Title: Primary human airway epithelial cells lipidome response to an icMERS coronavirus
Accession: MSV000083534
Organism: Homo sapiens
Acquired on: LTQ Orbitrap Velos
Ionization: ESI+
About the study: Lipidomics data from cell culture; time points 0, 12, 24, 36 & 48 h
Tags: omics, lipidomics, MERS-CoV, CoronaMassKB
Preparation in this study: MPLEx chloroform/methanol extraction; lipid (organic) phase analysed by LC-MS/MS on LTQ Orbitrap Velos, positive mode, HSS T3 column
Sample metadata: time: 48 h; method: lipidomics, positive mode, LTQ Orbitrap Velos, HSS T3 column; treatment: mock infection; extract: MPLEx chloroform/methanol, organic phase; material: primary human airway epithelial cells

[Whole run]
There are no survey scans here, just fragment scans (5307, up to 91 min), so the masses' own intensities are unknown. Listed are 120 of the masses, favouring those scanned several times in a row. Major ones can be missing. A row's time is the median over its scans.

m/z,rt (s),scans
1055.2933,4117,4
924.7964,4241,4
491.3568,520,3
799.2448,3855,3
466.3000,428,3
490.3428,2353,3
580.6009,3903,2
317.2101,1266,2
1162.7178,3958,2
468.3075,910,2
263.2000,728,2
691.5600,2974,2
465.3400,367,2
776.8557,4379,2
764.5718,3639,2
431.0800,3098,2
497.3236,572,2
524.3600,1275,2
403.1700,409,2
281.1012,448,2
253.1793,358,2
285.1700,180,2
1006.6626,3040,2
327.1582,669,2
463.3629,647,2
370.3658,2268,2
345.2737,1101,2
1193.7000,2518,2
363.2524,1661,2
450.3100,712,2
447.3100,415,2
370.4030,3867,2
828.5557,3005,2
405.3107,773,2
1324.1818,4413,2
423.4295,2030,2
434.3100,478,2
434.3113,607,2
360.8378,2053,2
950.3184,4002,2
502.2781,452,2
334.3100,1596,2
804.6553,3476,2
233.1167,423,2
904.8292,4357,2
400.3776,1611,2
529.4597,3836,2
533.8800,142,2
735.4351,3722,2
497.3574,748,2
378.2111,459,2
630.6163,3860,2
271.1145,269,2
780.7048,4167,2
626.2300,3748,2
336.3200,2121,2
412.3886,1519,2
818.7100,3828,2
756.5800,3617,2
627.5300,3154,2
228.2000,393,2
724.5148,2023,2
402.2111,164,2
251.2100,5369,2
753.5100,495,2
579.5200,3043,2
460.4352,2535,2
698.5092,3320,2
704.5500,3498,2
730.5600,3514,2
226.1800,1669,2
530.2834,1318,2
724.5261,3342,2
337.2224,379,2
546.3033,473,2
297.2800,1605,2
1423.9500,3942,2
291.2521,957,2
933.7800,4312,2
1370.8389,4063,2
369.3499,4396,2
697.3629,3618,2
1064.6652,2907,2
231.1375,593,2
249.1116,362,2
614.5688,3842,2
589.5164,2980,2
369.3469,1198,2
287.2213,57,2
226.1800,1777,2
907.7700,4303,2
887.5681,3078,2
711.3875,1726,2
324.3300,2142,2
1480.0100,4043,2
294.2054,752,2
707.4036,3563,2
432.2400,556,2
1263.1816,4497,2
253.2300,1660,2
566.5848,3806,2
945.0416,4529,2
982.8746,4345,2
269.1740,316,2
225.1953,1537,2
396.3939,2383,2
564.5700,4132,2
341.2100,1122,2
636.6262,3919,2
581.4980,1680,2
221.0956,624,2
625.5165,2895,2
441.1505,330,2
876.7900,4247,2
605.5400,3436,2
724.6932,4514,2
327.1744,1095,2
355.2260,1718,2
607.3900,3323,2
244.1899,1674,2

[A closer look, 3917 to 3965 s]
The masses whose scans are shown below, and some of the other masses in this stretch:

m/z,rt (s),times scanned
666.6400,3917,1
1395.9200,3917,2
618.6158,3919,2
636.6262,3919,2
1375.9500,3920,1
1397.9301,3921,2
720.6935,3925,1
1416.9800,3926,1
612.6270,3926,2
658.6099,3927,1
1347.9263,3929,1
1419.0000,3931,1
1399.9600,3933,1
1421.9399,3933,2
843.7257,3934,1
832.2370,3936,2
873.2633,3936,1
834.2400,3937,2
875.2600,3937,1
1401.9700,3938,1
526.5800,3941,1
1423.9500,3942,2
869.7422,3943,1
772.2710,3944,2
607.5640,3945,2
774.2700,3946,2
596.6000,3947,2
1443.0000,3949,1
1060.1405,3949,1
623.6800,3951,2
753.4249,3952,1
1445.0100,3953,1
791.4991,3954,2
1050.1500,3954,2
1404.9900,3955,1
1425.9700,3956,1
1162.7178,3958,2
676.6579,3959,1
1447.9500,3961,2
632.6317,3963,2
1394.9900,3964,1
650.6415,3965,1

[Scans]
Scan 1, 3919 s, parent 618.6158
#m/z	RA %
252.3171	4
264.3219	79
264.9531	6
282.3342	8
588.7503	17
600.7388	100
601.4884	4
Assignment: Ion formula C41H80NO2+; adduct and structure open. This scan alone may not settle the call. Some main peaks are unassigned, so the spectrum may be mixed.

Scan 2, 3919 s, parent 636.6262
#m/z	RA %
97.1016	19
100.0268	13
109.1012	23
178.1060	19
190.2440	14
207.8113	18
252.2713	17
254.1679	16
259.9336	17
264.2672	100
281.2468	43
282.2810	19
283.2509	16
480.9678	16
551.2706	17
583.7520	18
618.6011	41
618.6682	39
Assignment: Lipid Cer 41:1;O2 (C41H81NO3, [M+H]+); chains and positions are not fixed.

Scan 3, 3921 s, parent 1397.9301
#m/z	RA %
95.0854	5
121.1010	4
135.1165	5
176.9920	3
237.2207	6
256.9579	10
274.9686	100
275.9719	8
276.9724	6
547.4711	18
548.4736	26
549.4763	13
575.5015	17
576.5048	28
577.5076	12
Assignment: Tentative composition C75H138NaO17P2+. The selected precursor is its M+2 isotope peak.

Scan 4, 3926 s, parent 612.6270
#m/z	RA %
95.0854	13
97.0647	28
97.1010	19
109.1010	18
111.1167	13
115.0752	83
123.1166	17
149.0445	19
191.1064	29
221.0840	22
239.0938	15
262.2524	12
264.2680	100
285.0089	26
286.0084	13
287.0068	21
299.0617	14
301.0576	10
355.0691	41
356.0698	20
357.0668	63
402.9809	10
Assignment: Small ions: 123.1166 C9H15+, 115.0752 C6H11O2+, 111.1167 C8H15+, 109.1010 C8H13+, 97.1010 C7H13+, 97.0647 C6H9O+, 95.0854 C7H11+.

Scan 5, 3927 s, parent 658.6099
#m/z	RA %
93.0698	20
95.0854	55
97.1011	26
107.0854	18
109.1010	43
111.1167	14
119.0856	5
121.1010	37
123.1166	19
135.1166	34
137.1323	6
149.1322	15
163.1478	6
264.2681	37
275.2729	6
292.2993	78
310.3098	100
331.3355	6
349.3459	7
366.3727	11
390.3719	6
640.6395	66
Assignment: Small ions: 163.1478 C12H19+, 149.1322 C11H17+, 137.1323 C10H17+, 135.1166 C10H15+, 123.1166 C9H15+, 121.1010 C9H13+, 119.0856 C9H11+, 111.1167 C8H15+, 109.1010 C8H13+, 107.0854 C8H11+, 97.1011 C7H13+, 95.0854 C7H11+, 93.0698 C7H9+.

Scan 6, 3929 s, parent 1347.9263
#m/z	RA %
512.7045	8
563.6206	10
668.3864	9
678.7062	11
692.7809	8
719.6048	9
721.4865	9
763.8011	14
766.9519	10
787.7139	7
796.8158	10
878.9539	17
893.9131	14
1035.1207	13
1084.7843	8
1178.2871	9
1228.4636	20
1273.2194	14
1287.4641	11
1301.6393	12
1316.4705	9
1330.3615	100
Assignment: Tentative composition C71H138NaO17P2+. Some main peaks are unassigned, so the spectrum may be mixed.

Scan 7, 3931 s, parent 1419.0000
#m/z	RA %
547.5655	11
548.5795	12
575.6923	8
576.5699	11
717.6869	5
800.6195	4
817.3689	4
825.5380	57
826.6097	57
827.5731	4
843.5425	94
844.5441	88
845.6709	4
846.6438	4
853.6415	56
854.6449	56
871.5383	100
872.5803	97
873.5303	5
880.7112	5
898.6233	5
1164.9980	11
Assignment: Tentative composition C77H146NO17P2+. Some main peaks are unassigned, so the spectrum may be mixed.

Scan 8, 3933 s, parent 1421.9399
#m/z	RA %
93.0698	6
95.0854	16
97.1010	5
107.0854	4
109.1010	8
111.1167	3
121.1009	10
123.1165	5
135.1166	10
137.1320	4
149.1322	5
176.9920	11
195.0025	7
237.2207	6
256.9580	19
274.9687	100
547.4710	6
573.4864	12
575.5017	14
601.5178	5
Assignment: Small ions: 135.1166 C10H15+, 121.1009 C9H13+, 109.1010 C8H13+, 97.1010 C7H13+, 95.0854 C7H11+, 93.0698 C7H9+.

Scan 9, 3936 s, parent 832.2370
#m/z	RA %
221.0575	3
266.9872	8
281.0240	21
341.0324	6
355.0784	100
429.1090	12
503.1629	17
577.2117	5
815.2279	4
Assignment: Reads as siloxane background ion. This scan alone may not settle the call.

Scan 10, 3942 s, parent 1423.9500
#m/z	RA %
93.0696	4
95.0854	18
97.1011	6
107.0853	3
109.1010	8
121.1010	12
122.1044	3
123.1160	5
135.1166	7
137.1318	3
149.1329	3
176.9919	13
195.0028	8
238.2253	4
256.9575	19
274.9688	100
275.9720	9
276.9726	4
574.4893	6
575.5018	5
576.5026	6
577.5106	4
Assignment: Small ions: 135.1166 C10H15+, 123.1160 C9H15+, 121.1010 C9H13+, 109.1010 C8H13+, 97.1011 C7H13+, 95.0854 C7H11+.

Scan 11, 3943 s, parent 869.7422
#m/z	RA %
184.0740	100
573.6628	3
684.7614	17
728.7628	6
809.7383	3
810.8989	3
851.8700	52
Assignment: Level 3: SM 46:2;O2 | C51H101N2O6P | [M+H]+. Sum composition; the individual chains are not resolved.
Fragment ions: 184.0740 = C5H15NO4P+; 728.7628 = C50H98NO+

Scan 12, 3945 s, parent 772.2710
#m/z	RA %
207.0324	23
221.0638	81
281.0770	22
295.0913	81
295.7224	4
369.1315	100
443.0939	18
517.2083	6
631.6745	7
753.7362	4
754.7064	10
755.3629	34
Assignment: Reads as siloxane background ion. This scan alone may not settle the call.

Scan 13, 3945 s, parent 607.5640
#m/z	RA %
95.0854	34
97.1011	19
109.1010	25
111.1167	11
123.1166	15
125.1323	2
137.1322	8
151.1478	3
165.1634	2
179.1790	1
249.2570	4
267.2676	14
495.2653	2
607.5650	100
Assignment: Ion formula C39H75O4+; adduct and structure open. Class: Glycerolipids.
Fragment ions: 95.0854 = C7H11+; 97.1011 = C7H13+; 109.1010 = C8H13+; 111.1167 = C8H15+; 123.1166 = C9H15+; 125.1323 = C9H17+; 137.1322 = C10H17+; 151.1478 = C11H19+; 165.1634 = C12H21+; 249.2570 = C18H33+; 267.2676 = C18H35O+; 607.5650 = precursor

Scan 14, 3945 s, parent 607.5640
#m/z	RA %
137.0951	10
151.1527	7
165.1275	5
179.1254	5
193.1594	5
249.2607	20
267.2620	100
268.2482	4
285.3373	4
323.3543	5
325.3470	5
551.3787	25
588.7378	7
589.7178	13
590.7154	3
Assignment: Tentative composition C39H75O4+.

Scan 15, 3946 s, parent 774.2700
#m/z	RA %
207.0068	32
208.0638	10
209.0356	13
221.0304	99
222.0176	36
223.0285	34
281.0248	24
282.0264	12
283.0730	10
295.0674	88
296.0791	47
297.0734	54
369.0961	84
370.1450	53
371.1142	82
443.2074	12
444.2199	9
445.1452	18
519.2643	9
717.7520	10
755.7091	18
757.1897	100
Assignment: Reads as siloxane background ion. This scan alone may not settle the call.

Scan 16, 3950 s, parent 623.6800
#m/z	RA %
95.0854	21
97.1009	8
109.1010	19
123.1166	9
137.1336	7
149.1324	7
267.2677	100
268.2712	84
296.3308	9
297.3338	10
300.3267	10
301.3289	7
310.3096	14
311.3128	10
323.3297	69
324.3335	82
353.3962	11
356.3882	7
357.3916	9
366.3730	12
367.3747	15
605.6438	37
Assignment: Small ions: 149.1324 C11H17+, 123.1166 C9H15+, 109.1010 C8H13+, 97.1009 C7H13+, 95.0854 C7H11+.

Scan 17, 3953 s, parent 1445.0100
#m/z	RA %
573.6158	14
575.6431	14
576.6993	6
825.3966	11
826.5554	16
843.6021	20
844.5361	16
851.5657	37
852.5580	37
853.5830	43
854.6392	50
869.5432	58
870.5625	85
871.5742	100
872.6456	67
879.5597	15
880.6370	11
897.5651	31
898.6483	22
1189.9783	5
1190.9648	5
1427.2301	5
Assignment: Tentative composition C79H146NO17P2+. The selected precursor is its M+2 isotope peak.

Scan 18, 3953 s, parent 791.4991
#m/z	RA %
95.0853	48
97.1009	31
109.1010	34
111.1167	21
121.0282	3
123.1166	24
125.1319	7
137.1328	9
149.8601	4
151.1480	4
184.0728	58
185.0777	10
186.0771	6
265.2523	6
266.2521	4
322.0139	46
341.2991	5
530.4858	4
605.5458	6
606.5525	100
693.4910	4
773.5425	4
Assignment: Small ions: 137.1328 C10H17+, 125.1319 C9H17+, 123.1166 C9H15+, 111.1167 C8H15+, 109.1010 C8H13+, 97.1009 C7H13+, 95.0853 C7H11+.

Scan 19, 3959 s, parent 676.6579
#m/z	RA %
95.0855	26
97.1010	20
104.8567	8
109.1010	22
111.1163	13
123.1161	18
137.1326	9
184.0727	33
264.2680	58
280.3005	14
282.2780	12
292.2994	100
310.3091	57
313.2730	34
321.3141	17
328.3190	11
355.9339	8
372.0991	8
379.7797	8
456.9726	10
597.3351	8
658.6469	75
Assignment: Level 3: Cer 44:2;O2 | C44H85NO3 | [M+H]+.
Fragment ions: 95.0855 = C7H11+; 97.1010 = C7H13+; 109.1010 = C8H13+; 111.1163 = C8H15+; 123.1161 = C9H15+; 137.1326 = C10H17+; 264.2680 = C18H34N+; 280.3005 = C19H38N+; 282.2780 = C18H36NO+; 292.2994 = C20H38N+; 310.3091 = C20H40NO+; 313.2730 = C19H37O3+; 321.3141 = C22H41O+; 328.3190 = C20H42NO2+; 658.6469 = C44H84NO2+ (H2O lost)

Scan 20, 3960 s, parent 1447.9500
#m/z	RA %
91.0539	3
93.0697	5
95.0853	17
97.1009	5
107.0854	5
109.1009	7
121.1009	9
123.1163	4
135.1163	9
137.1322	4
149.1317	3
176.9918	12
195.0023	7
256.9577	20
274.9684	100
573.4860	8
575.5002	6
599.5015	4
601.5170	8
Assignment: Tentative composition C79H142NaO17P2+.
Fragment ions: 93.0697 = C7H9+; 95.0853 = C7H11+; 97.1009 = C7H13+; 107.0854 = C8H11+; 109.1009 = C8H13+; 121.1009 = C9H13+; 135.1163 = C10H15+; 137.1322 = C10H17+; 176.9918 = C3H7NaO5P+; 195.0023 = C3H9NaO6P+; 256.9577 = C3H8NaO8P2+; 274.9684 = C3H10NaO9P2+

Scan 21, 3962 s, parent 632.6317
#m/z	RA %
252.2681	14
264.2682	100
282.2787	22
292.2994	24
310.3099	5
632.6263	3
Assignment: Fragments are those of a ceramide. Mass fits Cer 18:1;O2/24:0, C42H83NO3, as [M+H-H2O]+. Double-bond positions are not determined.
Fragment ions: 252.2681 = C17H34N+; 264.2682 = C18H34N+; 282.2787 = C18H36NO+; 292.2994 = C20H38N+; 310.3099 = C20H40NO+; 632.6263 = precursor

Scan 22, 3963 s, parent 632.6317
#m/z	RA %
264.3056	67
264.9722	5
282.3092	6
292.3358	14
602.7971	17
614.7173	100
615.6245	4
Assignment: Ion formula C42H82NO2+; adduct and structure open. This scan alone may not settle the call. Some main peaks are unassigned, so the spectrum may be mixed.

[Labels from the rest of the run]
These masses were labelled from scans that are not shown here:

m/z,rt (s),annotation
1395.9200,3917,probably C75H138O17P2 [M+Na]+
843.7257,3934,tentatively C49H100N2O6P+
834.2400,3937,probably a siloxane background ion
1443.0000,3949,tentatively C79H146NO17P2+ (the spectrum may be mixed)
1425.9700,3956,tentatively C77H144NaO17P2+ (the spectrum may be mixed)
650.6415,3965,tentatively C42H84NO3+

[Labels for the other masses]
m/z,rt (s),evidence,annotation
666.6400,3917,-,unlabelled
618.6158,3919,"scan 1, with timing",probably [M+H-H2O]+ of the molecule that gives 636.6262 (likely Cer 41:1;O2)
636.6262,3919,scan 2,"likely Cer 41:1;O2, C41H81NO3 [M+H]+"
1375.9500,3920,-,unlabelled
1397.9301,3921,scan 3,perhaps an isotope peak of C75H138NaO17P2+
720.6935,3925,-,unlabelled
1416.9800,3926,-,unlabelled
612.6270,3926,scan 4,unlabelled
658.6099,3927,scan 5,unlabelled
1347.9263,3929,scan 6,tentatively C71H138NaO17P2+ (the spectrum may be mixed)
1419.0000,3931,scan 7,tentatively C77H146NO17P2+ (the spectrum may be mixed)
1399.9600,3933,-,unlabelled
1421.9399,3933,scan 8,unlabelled
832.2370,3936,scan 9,probably a siloxane background ion
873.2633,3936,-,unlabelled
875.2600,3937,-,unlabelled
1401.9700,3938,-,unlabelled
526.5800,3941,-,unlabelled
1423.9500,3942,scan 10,unlabelled
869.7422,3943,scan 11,"SM 46:2;O2, C51H101N2O6P [M+H]+"
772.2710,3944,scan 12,probably a siloxane background ion
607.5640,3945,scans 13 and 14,C39H75O4+
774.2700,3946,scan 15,probably a siloxane background ion
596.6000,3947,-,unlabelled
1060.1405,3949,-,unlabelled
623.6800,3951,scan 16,unlabelled
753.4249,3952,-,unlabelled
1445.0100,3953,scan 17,perhaps an isotope peak of C79H146NO17P2+
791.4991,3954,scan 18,unlabelled
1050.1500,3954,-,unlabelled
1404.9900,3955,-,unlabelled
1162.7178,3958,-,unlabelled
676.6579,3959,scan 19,"Cer 44:2;O2, C44H85NO3 [M+H]+"
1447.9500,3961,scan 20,tentatively C79H142NaO17P2+
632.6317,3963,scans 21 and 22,"Cer 18:1;O2/24:0, C42H83NO3 [M+H-H2O]+"
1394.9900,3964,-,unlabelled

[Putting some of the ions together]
- At 3919 s, 2 masses probably come from one molecule, likely Cer 41:1;O2 (C41H81NO3): 636.6262 [M+H]+ and 618.6158 [M+H-H2O]+.